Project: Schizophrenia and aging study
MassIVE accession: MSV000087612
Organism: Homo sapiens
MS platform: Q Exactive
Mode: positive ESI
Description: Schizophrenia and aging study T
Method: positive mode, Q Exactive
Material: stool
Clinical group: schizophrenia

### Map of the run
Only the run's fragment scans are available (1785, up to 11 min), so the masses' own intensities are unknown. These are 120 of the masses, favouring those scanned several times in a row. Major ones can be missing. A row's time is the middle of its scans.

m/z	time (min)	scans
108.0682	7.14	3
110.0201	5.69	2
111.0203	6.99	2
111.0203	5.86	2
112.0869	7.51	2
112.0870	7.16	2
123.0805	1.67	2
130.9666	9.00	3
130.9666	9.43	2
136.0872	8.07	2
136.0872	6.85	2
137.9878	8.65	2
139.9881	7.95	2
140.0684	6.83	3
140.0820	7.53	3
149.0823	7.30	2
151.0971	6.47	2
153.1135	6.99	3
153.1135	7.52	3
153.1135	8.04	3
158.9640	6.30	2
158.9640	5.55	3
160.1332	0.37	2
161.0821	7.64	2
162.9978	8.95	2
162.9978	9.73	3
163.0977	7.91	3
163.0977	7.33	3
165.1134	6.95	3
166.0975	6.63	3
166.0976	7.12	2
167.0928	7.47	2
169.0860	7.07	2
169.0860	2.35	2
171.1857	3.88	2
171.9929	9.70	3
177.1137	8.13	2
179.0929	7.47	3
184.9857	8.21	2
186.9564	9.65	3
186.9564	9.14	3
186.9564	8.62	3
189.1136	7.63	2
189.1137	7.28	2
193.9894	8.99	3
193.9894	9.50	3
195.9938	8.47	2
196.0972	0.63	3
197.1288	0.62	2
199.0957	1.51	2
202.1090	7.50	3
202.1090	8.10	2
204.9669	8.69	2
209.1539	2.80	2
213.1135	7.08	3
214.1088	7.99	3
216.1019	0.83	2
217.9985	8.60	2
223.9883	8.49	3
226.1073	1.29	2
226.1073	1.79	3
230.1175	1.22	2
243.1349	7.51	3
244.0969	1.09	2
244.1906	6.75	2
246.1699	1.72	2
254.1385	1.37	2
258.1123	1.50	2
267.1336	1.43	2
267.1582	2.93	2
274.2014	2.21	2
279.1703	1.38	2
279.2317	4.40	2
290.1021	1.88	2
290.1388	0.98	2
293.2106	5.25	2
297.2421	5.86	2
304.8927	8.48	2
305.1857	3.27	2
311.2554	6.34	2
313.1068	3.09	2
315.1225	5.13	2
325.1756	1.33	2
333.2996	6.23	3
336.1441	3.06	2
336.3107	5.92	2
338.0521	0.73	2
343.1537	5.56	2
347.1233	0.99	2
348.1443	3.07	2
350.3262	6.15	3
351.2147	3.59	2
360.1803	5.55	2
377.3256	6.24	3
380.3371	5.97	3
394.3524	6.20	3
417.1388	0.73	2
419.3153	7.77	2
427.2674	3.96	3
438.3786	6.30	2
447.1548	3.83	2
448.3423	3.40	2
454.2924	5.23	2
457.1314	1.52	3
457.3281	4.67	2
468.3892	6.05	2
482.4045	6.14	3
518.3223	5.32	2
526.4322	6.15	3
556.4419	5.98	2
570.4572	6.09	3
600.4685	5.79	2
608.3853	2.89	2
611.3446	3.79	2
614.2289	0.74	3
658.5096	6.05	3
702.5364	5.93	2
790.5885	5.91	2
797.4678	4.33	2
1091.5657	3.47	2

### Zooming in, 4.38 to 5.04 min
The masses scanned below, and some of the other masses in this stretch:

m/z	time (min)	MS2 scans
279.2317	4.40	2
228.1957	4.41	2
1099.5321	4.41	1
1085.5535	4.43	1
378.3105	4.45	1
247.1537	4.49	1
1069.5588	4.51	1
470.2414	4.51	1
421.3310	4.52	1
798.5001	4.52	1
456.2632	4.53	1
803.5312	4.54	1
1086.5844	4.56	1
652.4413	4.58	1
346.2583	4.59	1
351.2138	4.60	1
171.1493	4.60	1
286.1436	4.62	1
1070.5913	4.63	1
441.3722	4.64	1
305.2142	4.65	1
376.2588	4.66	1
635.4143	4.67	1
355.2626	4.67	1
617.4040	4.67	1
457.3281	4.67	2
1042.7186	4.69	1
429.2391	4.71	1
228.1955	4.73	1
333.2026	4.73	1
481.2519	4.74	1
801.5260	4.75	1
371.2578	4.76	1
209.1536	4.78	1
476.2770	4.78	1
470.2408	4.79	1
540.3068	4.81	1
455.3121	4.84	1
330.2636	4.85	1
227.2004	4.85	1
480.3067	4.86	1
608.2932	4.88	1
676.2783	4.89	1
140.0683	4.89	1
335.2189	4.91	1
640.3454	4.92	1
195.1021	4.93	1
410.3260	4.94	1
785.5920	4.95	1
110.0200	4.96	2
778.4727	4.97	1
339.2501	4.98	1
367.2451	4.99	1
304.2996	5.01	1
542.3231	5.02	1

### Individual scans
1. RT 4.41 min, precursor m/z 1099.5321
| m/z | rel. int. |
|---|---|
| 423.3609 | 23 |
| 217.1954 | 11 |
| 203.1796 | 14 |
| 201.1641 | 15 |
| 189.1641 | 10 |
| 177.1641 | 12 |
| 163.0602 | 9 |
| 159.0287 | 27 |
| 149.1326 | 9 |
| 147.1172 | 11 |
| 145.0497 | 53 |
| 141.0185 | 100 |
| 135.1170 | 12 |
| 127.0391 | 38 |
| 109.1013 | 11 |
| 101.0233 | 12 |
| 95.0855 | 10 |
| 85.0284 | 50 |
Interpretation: Tentative composition C54H83O23+.
Peaks:
85.0284: C4H5O2+
95.0855: C7H11+
101.0233: C4H5O3+
109.1013: C8H13+
127.0391: C6H7O3+
135.1170: C10H15+
141.0185: C6H5O4+
145.0497: C6H9O4+
147.1172: C11H15+
149.1326: C11H17+
159.0287: C6H7O5+
163.0602: C6H11O5+
177.1641: C13H21+
189.1641: C14H21+
201.1641: C15H21+
203.1796: C15H23+
217.1954: C16H25+
423.3609: C30H47O+

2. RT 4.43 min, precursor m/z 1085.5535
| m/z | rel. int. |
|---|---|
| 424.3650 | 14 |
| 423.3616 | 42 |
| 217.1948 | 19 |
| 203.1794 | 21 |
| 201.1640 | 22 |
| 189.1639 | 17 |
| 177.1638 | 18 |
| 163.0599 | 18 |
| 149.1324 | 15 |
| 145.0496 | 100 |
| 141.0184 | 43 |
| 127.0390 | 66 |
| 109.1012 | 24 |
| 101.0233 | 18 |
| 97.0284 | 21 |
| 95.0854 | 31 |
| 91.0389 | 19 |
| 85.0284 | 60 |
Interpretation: The ion is C54H85O22+.
Peaks:
85.0284: C4H5O2+
91.0389: C3H7O3+
95.0854: C7H11+
97.0284: C5H5O2+
101.0233: C4H5O3+
109.1012: C8H13+
127.0390: C6H7O3+
141.0184: C6H5O4+
145.0496: C6H9O4+
149.1324: C11H17+
163.0599: C6H11O5+
177.1638: C13H21+
189.1639: C14H21+
201.1640: C15H21+
203.1794: C15H23+
217.1948: C16H25+
423.3616: C30H47O+

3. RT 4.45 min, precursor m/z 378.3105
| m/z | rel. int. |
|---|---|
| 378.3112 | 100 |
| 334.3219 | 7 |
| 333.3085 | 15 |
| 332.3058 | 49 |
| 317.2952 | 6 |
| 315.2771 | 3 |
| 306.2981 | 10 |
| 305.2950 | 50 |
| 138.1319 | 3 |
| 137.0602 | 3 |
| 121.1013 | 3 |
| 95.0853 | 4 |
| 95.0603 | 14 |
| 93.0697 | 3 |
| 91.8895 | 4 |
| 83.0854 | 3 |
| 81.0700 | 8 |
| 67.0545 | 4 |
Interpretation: C22H40N3O2+; most likely C22H39N3O2 as [M+H]+. No structure assigned. Class: Carboxylic acids and derivatives.
Structure candidates for C22H39N3O2 [M+H]+, most likely first:
0.19 CCCCCCCCCCCCCCCC1NC(C(=O)O)Cc2[nH]cnc21 (in silico)
0.81 something else
Peaks:
67.0545: C5H7+
81.0700: C6H9+
83.0854: C6H11+
93.0697: C7H9+
95.0603: C5H7N2+
95.0853: C7H11+
121.1013: C9H13+
137.0602: C8H9O2+
305.2950: C20H37N2+ (C2H3NO2 lost)
317.2952: C21H37N2+ (CH3NO2 lost)
332.3058: C21H38N3+ (CH2O2 lost)
334.3219: C21H40N3+ (CO2 lost)
378.3112: precursor

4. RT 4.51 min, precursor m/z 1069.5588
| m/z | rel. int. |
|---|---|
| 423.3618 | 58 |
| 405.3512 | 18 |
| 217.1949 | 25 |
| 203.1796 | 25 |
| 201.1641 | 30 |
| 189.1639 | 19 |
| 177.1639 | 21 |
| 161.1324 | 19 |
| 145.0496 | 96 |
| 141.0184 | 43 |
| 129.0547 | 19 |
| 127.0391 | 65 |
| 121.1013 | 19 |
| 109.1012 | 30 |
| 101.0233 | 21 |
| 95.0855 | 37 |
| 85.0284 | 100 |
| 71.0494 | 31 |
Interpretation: Soyasaponin bg, CC1=C(O)C(=O)CC(OC2CC(C)(C)CC3C4=CCC5C6(C)CCC(OC7OC(C(=O)O)C(O)C(O)C7OC7OC(CO)C(O)C(O)C7OC7OC(C)C(O)C(O)C7O)C(C)(CO)C6CCC5(C)C4(C)CCC23C)O1 or a close isomer (C54H84O21, [M+H]+).
Structure candidates, most likely first:
0.22 Soyasaponin bg, CC1=C(O)C(=O)CC(OC2CC(C)(C)CC3C4=CCC5C6(C)CCC(OC7OC(C(=O)O)C(O)C(O)C7OC7OC(CO)C(O)C(O)C7OC7OC(C)C(O)C(O)C7O)C(C)(CO)C6CCC5(C)C4(C)CCC23C)O1 as [M+H]+
0.03 Primulic acid, CC1OC(OC2C(OC3CCC4(C)C(CCC5(C)C4CC=C4C6CC(C)(C)CCC6(CO)C(O)CC45C)C3(C)C)OC(C(=O)O)C(OC3OC(COC4OC(CO)C(O)C(O)C4O)C(O)C(O)C3O)C2O)C(O)C(O)C1O as [M+H-2H2O]+
0.75 something else
Peaks:
71.0494: C4H7O+
85.0284: C4H5O2+
95.0855: C7H11+
101.0233: C4H5O3+
109.1012: C8H13+
121.1013: C9H13+
127.0391: C6H7O3+
129.0547: C6H9O3+
141.0184: C6H5O4+
145.0496: C6H9O4+
161.1324: C12H17+
177.1639: C13H21+
189.1639: C14H21+
201.1641: C15H21+
203.1796: C15H23+
217.1949: C16H25+
405.3512: C30H45+
423.3618: C30H47O+

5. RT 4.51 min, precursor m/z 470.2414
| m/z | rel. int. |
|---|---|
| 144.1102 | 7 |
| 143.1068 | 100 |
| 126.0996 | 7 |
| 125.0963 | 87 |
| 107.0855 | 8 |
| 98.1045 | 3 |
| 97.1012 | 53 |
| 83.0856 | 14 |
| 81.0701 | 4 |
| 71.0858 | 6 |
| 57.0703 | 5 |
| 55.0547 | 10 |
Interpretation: C20H40NO9S+; most likely C20H36O9S as [M+NH4]+. No structure assigned. Class: Fatty Acyls.
Peaks:
55.0547: C4H7+
57.0703: C4H9+
71.0858: C5H11+
81.0701: C6H9+
83.0856: C6H11+
97.1012: C7H13+
107.0855: C8H11+
125.0963: C8H13O+
143.1068: C8H15O2+

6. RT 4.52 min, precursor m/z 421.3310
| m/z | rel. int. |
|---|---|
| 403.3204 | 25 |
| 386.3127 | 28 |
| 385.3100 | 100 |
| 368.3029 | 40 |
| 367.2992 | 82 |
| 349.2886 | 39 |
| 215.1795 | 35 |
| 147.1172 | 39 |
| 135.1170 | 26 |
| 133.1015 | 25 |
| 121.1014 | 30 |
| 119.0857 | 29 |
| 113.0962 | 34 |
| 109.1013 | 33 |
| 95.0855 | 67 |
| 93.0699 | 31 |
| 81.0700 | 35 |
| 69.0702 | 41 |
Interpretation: The ion is C26H45O4+.
Peaks:
69.0702: C5H9+
81.0700: C6H9+
93.0699: C7H9+
95.0855: C7H11+
109.1013: C8H13+
113.0962: C7H13O+
119.0857: C9H11+
121.1014: C9H13+
133.1015: C10H13+
135.1170: C10H15+
147.1172: C11H15+
215.1795: C16H23+
349.2886: C26H37+
367.2992: C26H39O+ (3 H2O lost)
385.3100: C26H41O2+ (2 H2O lost)
403.3204: C26H43O3+ (H2O lost)

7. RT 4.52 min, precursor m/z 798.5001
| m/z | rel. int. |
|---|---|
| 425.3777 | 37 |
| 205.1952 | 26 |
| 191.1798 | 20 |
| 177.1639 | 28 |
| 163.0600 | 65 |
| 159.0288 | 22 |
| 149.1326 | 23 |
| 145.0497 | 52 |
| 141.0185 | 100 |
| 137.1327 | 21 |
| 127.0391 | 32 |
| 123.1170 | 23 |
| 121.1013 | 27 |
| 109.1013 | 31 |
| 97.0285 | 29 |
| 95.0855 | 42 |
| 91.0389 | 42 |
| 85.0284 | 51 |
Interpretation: C42H72NO13+; most likely C42H68O13 as [M+NH4]+. No structure assigned. Class: Prenol lipids.
Structure candidates for C42H68O13 [M+NH4]+, most likely first:
0.20 Azukisaponin I, CC1(C)CC(O)C2(C)CCC3(C)C(=CCC4C5(C)CCC(OC6OC(C(=O)O)C(O)C(O)C6OC6OC(CO)C(O)C(O)C6O)C(C)(C)C5CCC43C)C2C1
0.05 CC1(C)CCC2(C)C(O)CC3(C)C(=CCC4C5(C)CCC(OC6OC(C(=O)O)C(O)C(O)C6OC6OC(CO)C(O)C(O)C6O)C(C)(C)C5CCC43C)C2C1
0.03 CC1(C)CCC2(CO)CCC3(C)C(=CCC4C5(C)CCC(OC6OC(C(=O)O)C(O)C(OC7OC(CO)C(O)C(O)C7O)C6O)C(C)(C)C5CCC43C)C2C1 (in silico)
0.72 something else
Peaks:
85.0284: C4H5O2+
91.0389: C3H7O3+
95.0855: C7H11+
97.0285: C5H5O2+
109.1013: C8H13+
121.1013: C9H13+
123.1170: C9H15+
127.0391: C6H7O3+
137.1327: C10H17+
141.0185: C6H5O4+
145.0497: C6H9O4+
149.1326: C11H17+
159.0288: C6H7O5+
163.0600: C6H11O5+
177.1639: C13H21+
191.1798: C14H23+
205.1952: C15H25+
425.3777: C30H49O+

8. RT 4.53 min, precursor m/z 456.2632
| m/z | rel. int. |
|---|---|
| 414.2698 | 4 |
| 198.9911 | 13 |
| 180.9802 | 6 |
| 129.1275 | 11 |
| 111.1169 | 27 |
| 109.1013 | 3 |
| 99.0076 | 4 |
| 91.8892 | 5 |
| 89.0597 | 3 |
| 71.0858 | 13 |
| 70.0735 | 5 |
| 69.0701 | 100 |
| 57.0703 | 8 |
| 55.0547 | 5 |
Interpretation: C20H42NO8S+; most likely C20H38O8S as [M+NH4]+. No structure assigned. Class: Fatty Acyls.
Peaks:
55.0547: C4H7+
57.0703: C4H9+
69.0701: C5H9+
71.0858: C5H11+
111.1169: C8H15+
129.1275: C8H17O+
180.9802: C4H5O6S+
198.9911: C4H7O7S+

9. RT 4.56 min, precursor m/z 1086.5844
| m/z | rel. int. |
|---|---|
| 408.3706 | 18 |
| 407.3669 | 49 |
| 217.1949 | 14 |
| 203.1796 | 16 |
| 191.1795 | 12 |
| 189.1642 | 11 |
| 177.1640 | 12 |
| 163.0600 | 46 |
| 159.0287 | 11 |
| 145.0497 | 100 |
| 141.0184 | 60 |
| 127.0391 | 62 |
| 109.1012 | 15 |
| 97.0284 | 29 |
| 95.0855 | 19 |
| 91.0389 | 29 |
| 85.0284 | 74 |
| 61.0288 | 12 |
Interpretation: Comes out with scan 4, and the two masses fit one molecule, C54H84O21, as [M+H]+ there and [M+NH4]+ here. [M+NH4]+ of C54H84O21; a weak lead is Soyasaponin bg, CC1=C(O)C(=O)CC(OC2CC(C)(C)CC3C4=CCC5C6(C)CCC(OC7OC(C(=O)O)C(O)C(O)C7OC7OC(CO)C(O)C(O)C7OC7OC(C)C(O)C(O)C7O)C(C)(CO)C6CCC5(C)C4(C)CCC23C)O1 or something close to it.
Structure candidates for C54H84O21 [M+NH4]+, most likely first:
0.43 Soyasaponin bg, CC1=C(O)C(=O)CC(OC2CC(C)(C)CC3C4=CCC5C6(C)CCC(OC7OC(C(=O)O)C(O)C(O)C7OC7OC(CO)C(O)C(O)C7OC7OC(C)C(O)C(O)C7O)C(C)(CO)C6CCC5(C)C4(C)CCC23C)O1
0.05 CC1=C(O)C(=O)CC(OC2CC(C)(C)CC3C4=CCC5C6(C)CCC(OC7OC(CO)C(O)C(O)C7OC7OC(CO)C(O)C(O)C7OC7OC(C)C(O)C(O)C7O)C(C)(C)C6CCC5(C)C4(C)CCC23C(=O)O)O1
0.04 CC=C(C)C(=O)OC1C(OC(C)=O)C2(C(=O)O)CCC3(C)C(=CCC4C5(C)CCC(OC6OC(CO)C(OC7OCC(O)C(O)C7O)C(O)C6OC6OC(CO)C(O)C(O)C6O)C(C)(C)C5CCC43C)C2CC1(C)C
0.48 something else
Peaks:
61.0288: C2H5O2+
85.0284: C4H5O2+
91.0389: C3H7O3+
95.0855: C7H11+
97.0284: C5H5O2+
109.1012: C8H13+
127.0391: C6H7O3+
141.0184: C6H5O4+
145.0497: C6H9O4+
159.0287: C6H7O5+
163.0600: C6H11O5+
177.1640: C13H21+
189.1642: C14H21+
191.1795: C14H23+
203.1796: C15H23+
217.1949: C16H25+
407.3669: C30H47+

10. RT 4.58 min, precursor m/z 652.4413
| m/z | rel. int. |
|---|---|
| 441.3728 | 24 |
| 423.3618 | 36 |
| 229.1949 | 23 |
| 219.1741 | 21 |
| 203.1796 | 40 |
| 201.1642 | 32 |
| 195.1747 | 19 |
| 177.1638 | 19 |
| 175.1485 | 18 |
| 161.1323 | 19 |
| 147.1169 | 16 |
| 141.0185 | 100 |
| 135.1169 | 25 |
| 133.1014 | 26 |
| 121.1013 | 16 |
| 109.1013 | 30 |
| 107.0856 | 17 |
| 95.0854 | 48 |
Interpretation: C36H62NO9+; most likely C36H58O9 as [M+NH4]+. No structure assigned.
Peaks:
95.0854: C7H11+
107.0856: C8H11+
109.1013: C8H13+
121.1013: C9H13+
133.1014: C10H13+
135.1169: C10H15+
141.0185: C6H5O4+
147.1169: C11H15+
161.1323: C12H17+
175.1485: C13H19+
177.1638: C13H21+
195.1747: C13H23O+
201.1642: C15H21+
203.1796: C15H23+
219.1741: C15H23O+
229.1949: C17H25+
423.3618: C30H47O+
441.3728: C30H49O2+

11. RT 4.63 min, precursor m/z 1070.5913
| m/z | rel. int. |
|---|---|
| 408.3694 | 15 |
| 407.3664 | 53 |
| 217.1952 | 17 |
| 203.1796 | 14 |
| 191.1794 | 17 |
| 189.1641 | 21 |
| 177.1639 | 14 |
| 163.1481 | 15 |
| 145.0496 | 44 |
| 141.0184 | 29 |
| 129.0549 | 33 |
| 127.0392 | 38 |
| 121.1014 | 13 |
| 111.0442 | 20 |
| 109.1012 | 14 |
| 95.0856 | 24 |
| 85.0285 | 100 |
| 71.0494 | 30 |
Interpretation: C54H88NO20+; most likely C54H84O20 as [M+NH4]+. No structure assigned. Class: Prenol lipids.
Peaks:
71.0494: C4H7O+
85.0285: C4H5O2+
95.0856: C7H11+
109.1012: C8H13+
111.0442: C6H7O2+
121.1014: C9H13+
127.0392: C6H7O3+
129.0549: C6H9O3+
141.0184: C6H5O4+
145.0496: C6H9O4+
163.1481: C12H19+
177.1639: C13H21+
189.1641: C14H21+
191.1794: C14H23+
203.1796: C15H23+
217.1952: C16H25+
407.3664: C30H47+

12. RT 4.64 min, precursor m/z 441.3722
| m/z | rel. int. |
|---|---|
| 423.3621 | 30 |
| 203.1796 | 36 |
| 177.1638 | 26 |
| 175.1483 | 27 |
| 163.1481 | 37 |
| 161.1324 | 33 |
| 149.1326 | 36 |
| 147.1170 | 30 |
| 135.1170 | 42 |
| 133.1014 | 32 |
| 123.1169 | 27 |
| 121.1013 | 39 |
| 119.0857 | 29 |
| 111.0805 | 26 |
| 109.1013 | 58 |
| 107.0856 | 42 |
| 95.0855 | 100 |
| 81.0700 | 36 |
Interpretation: The ion is C30H49O2+. Class: Prenol lipids.
Peaks:
81.0700: C6H9+
95.0855: C7H11+
107.0856: C8H11+
109.1013: C8H13+
111.0805: C7H11O+
119.0857: C9H11+
121.1013: C9H13+
123.1169: C9H15+
133.1014: C10H13+
135.1170: C10H15+
147.1170: C11H15+
149.1326: C11H17+
161.1324: C12H17+
163.1481: C12H19+
175.1483: C13H19+
177.1638: C13H21+
203.1796: C15H23+
423.3621: C30H47O+ (H2O lost)

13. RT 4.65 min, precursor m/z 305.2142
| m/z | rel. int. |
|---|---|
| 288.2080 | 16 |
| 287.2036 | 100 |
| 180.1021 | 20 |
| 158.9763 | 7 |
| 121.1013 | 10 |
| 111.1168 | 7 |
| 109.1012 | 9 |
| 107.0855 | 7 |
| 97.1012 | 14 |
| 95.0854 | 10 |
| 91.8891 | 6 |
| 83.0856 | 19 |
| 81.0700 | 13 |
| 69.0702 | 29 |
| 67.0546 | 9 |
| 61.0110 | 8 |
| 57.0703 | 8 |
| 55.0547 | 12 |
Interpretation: C16H33O3S+; most likely C16H32O3S as [M+H]+. No structure assigned.
Peaks:
55.0547: C4H7+
57.0703: C4H9+
61.0110: C2H5S+
67.0546: C5H7+
69.0702: C5H9+
81.0700: C6H9+
83.0856: C6H11+
95.0854: C7H11+
97.1012: C7H13+
107.0855: C8H11+
109.1012: C8H13+
111.1168: C8H15+ (C8H18O3S lost)
121.1013: C9H13+
287.2036: C16H31O2S+ (H2O lost)

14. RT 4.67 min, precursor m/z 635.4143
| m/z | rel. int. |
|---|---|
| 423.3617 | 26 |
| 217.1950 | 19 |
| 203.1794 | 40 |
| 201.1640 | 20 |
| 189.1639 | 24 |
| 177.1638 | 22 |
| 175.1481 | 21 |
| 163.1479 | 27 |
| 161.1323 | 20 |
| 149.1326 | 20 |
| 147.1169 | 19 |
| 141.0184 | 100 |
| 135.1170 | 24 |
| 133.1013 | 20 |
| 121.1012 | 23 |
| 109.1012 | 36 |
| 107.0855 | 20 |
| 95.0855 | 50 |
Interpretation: C36H59O9+; most likely C36H58O9 as [M+H]+. No structure assigned.
Structure candidates for C36H58O9 [M+H]+, most likely first:
0.17 soyasapogenol B 3-O-beta-glucuronide, CC1(C)CC(O)C2(C)CCC3(C)C(=CCC4C5(C)CCC(OC6OC(C(=O)O)C(O)C(O)C6O)C(C)(CO)C5CCC43C)C2C1
0.83 something else
Peaks:
95.0855: C7H11+
107.0855: C8H11+
109.1012: C8H13+
121.1012: C9H13+
133.1013: C10H13+
135.1170: C10H15+
141.0184: C6H5O4+
147.1169: C11H15+
149.1326: C11H17+
161.1323: C12H17+
163.1479: C12H19+
175.1481: C13H19+
177.1638: C13H21+
189.1639: C14H21+
201.1640: C15H21+
203.1794: C15H23+
217.1950: C16H25+
423.3617: C30H47O+

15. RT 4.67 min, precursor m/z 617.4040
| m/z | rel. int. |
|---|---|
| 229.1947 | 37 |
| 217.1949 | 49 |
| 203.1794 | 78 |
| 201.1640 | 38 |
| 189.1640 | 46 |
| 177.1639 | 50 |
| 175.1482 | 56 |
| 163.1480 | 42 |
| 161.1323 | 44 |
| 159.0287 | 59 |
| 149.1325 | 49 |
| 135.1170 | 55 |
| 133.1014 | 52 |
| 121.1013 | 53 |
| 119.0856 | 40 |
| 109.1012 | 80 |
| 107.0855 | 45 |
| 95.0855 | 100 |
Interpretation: Appears at about the same time as scan 14, and together they fit one molecule, C36H58O9, as [M+H]+ there and [M+H-H2O]+ here. The ion is then C36H57O8+.
Structure candidates for C36H58O9 [M+H-H2O]+, most likely first:
0.22 soyasapogenol B 3-O-beta-glucuronide, CC1(C)CC(O)C2(C)CCC3(C)C(=CCC4C5(C)CCC(OC6OC(C(=O)O)C(O)C(O)C6O)C(C)(CO)C5CCC43C)C2C1
0.78 something else
Peaks:
95.0855: C7H11+
107.0855: C8H11+
109.1012: C8H13+
119.0856: C9H11+
121.1013: C9H13+
133.1014: C10H13+
135.1170: C10H15+
149.1325: C11H17+
159.0287: C6H7O5+
161.1323: C12H17+
163.1480: C12H19+
175.1482: C13H19+
177.1639: C13H21+
189.1640: C14H21+
201.1640: C15H21+
203.1794: C15H23+
217.1949: C16H25+
229.1947: C17H25+

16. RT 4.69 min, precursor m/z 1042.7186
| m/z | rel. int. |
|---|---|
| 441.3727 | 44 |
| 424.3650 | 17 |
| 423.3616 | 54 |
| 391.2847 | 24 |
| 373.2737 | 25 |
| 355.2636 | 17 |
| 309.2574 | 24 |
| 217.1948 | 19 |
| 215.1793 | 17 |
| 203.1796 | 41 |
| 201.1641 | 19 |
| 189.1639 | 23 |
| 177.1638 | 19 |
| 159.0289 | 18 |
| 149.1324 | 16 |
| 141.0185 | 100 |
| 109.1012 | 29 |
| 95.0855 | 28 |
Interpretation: By mass alone: 159.0289 C6H7O5+, 149.1324 C11H17+, 141.0185 C6H5O4+, 109.1012 C8H13+, 95.0855 C7H11+. Formula: undetermined. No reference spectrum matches.

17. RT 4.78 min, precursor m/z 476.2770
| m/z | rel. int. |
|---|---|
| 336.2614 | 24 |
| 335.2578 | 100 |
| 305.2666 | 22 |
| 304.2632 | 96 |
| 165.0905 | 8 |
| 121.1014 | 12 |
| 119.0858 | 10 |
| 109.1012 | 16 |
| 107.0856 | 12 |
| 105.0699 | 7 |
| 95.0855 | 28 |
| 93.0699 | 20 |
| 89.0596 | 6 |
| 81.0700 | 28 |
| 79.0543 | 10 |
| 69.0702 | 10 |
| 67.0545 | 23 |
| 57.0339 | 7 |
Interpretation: Fragments are those of a lysophosphatidylethanolamine. Mass fits LPE 18:3, C23H42NO7P, as [M+H]+.
Peaks:
57.0339: C3H5O+
67.0545: C5H7+
69.0702: C5H9+
79.0543: C6H7+
81.0700: C6H9+
89.0596: C4H9O2+
93.0699: C7H9+
95.0855: C7H11+
105.0699: C8H9+
107.0856: C8H11+
109.1012: C8H13+
119.0858: C9H11+
121.1014: C9H13+
165.0905: C10H13O2+
304.2632: C20H34NO+ (C3H9O6P lost)
335.2578: C21H35O3+ (C2H8NO4P lost)

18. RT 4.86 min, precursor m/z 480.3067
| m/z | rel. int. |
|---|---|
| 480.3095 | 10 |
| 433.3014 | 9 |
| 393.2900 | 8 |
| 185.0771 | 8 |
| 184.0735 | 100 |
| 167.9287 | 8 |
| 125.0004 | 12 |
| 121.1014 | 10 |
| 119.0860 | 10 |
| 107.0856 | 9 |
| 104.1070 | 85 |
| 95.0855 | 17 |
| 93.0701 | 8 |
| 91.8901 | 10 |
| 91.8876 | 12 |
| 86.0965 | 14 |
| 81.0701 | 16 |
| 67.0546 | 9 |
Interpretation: LPC 15:1, C23H46NO7P, [M+H]+; lysophosphatidylcholine by its class-specific fragments.
Peaks:
67.0546: C5H7+
81.0701: C6H9+
86.0965: C5H12N+
93.0701: C7H9+
95.0855: C7H11+
104.1070: C5H14NO+
107.0856: C8H11+
119.0860: C9H11+
121.1014: C9H13+
125.0004: C2H6O4P+
184.0735: C5H15NO4P+
480.3095: precursor

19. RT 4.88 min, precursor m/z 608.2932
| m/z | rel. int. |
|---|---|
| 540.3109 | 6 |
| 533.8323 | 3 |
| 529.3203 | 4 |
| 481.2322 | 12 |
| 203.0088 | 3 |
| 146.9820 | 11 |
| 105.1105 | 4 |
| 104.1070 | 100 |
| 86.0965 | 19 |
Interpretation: By mass alone: 104.1070 C5H14NO+, 86.0965 C5H12N+. Possible markers: 104.1070 (choline), 86.0965 (leucine or isoleucine immonium). Formula: undetermined. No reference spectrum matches.

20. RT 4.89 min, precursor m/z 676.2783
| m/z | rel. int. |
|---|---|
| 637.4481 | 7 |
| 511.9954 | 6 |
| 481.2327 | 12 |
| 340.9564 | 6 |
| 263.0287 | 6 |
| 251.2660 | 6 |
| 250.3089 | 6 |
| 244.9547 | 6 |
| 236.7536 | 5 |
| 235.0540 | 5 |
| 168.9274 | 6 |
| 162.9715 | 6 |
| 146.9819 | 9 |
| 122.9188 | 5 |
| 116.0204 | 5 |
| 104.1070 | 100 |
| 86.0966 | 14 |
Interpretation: By mass alone: 104.1070 C5H14NO+, 86.0966 C5H12N+. Possible markers: 104.1070 (choline). Formula: undetermined. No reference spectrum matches.

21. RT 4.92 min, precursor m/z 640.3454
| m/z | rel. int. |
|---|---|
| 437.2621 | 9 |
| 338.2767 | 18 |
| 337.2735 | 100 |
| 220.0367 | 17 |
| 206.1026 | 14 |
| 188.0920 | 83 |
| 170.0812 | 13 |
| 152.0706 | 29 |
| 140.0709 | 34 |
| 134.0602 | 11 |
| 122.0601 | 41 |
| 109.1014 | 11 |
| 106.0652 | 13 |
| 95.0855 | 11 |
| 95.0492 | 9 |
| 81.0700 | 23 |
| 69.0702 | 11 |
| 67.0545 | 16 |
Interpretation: C29H55NO12P+; most likely C29H54NO12P as [M+H]+. No structure assigned.
Structure candidates for C29H54NO12P [M+H]+, most likely first:
0.39 CCCCCC=CCC=CCCCCCCCC(=O)OCC(O)COP(=O)(O)OCCNCC1(O)OCC(O)C(O)C1O
0.27 CCCCCC=CCC=CCCCCCCCC(=O)OC(CO)COP(=O)(O)OCCNCC1(O)OCC(O)C(O)C1O
0.06 Hexosyl LPE 18:2, CCCCCC=CCC=CCCCCCCCC(=O)OC(CO)COP(=O)(O)OCCNC1OC(CO)C(O)C(O)C1O
0.28 something else
Peaks:
67.0545: C5H7+
69.0702: C5H9+
81.0700: C6H9+
95.0492: C6H7O+
95.0855: C7H11+
106.0652: C7H8N+
109.1014: C8H13+
122.0601: C7H8NO+
134.0602: C8H8NO+
140.0709: C7H10NO2+
152.0706: C8H10NO2+
170.0812: C8H12NO3+
188.0920: C8H14NO4+
206.1026: C8H16NO5+
220.0367: C7H11NO5P+
337.2735: C21H37O3+

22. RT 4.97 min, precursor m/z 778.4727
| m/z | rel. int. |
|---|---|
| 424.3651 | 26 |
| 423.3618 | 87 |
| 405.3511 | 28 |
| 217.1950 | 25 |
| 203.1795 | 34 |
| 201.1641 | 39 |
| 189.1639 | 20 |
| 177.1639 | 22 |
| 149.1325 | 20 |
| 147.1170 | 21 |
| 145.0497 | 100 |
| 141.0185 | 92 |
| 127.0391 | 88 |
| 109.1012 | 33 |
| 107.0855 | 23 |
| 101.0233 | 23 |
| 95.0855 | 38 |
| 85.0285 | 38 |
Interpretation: Tentative composition C42H68NO12+.
Peaks:
85.0285: C4H5O2+
95.0855: C7H11+
101.0233: C4H5O3+
107.0855: C8H11+
109.1012: C8H13+
127.0391: C6H7O3+
141.0185: C6H5O4+
145.0497: C6H9O4+
147.1170: C11H15+
149.1325: C11H17+
177.1639: C13H21+
189.1639: C14H21+
201.1641: C15H21+
203.1795: C15H23+
217.1950: C16H25+
405.3511: C30H45+
423.3618: C30H47O+

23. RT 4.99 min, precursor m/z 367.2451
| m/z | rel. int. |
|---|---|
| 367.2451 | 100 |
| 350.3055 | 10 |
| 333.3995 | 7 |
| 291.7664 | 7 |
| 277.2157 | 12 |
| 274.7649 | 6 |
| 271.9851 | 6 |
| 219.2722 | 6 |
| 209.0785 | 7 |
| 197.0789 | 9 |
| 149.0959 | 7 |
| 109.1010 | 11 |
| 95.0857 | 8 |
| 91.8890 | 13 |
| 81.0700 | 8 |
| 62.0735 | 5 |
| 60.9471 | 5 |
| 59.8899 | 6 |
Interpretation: Tentative composition C19H36NaO5+. This ion alone may not settle the call.

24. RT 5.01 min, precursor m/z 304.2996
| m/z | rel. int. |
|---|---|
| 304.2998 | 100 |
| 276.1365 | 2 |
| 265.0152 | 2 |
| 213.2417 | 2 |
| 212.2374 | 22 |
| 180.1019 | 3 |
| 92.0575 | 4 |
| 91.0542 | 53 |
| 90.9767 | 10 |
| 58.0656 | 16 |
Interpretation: Benzododecinium, CCCCCCCCCCCC[N+](C)(C)Cc1ccccc1 or a close isomer (C21H38N, [M]+). Class: Benzene and substituted derivatives.
Peaks:
58.0656: C3H8N+
91.0542: C7H7+
212.2374: C14H30N+ (C7H8 lost)
304.2998: precursor

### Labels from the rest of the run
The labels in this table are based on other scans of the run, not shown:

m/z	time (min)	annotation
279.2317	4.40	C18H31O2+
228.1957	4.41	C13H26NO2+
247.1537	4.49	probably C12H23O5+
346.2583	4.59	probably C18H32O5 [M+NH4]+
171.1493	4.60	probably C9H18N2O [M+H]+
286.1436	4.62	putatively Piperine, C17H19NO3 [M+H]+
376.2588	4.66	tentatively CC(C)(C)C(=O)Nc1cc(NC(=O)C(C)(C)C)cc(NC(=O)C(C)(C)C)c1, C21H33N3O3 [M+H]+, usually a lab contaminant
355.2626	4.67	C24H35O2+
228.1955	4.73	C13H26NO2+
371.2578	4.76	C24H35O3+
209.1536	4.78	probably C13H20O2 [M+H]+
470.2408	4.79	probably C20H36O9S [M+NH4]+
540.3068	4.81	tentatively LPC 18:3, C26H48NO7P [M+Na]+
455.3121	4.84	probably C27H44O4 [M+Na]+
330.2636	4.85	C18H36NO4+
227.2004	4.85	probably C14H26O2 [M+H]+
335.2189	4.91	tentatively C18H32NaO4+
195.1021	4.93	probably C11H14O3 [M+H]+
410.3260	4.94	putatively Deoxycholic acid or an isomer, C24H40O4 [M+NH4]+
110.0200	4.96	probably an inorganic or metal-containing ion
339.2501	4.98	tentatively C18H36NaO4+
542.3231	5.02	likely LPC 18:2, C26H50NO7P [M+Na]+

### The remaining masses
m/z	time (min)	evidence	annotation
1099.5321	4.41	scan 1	tentatively C54H83O23+
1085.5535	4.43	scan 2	C54H85O22+
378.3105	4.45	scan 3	probably C22H39N3O2 [M+H]+
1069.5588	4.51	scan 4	Soyasaponin bg or an isomer, C54H84O21 [M+H]+
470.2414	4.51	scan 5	probably C20H36O9S [M+NH4]+
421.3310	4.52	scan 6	C26H45O4+
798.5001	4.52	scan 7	probably C42H68O13 [M+NH4]+
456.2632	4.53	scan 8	probably C20H38O8S [M+NH4]+
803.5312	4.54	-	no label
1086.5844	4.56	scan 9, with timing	probably [M+NH4]+ of the molecule that gives 1069.5588 (Soyasaponin bg or an isomer)
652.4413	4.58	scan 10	probably C36H58O9 [M+NH4]+
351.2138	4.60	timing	probably [M+Na]+ of the molecule that gives 346.2583 (C18H32O5)
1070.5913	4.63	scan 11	probably C54H84O20 [M+NH4]+
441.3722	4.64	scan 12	C30H49O2+
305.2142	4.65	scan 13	probably C16H32O3S [M+H]+
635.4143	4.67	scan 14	probably C36H58O9 [M+H]+
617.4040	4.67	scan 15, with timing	probably [M+H-H2O]+ of the molecule that gives 635.4143 (C36H58O9)
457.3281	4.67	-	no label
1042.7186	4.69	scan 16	no label
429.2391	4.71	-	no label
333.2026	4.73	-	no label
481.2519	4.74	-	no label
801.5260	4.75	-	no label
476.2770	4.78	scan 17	LPE 18:3, C23H42NO7P [M+H]+
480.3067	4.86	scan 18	LPC 15:1, C23H46NO7P [M+H]+
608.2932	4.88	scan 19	no label
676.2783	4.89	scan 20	no label
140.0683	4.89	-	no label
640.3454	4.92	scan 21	probably C29H54NO12P [M+H]+
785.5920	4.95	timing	probably [2M+H]+ of the molecule that gives 410.3260 (putatively Deoxycholic acid or an isomer)
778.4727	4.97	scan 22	tentatively C42H68NO12+
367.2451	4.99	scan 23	tentatively C19H36NaO5+
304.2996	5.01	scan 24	Benzododecinium or an isomer, C21H38N [M]+, usually a lab contaminant

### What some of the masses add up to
- At 4.51 min, 2 masses probably come from one molecule, Soyasaponin bg or an isomer (C54H84O21): 1069.5588 [M+H]+ and 1086.5844 [M+NH4]+.
- At 4.59 min, 2 masses probably come from one molecule, C18H32O5: 346.2583 [M+NH4]+ and 351.2138 [M+Na]+.
- At 4.67 min, 2 masses probably come from one molecule, C36H58O9: 635.4143 [M+H]+ and 617.4040 [M+H-H2O]+.
- At 4.94 min, 2 masses probably come from one molecule, putatively Deoxycholic acid or an isomer (C24H40O4): 410.3260 [M+NH4]+ and 785.5920 [2M+H]+.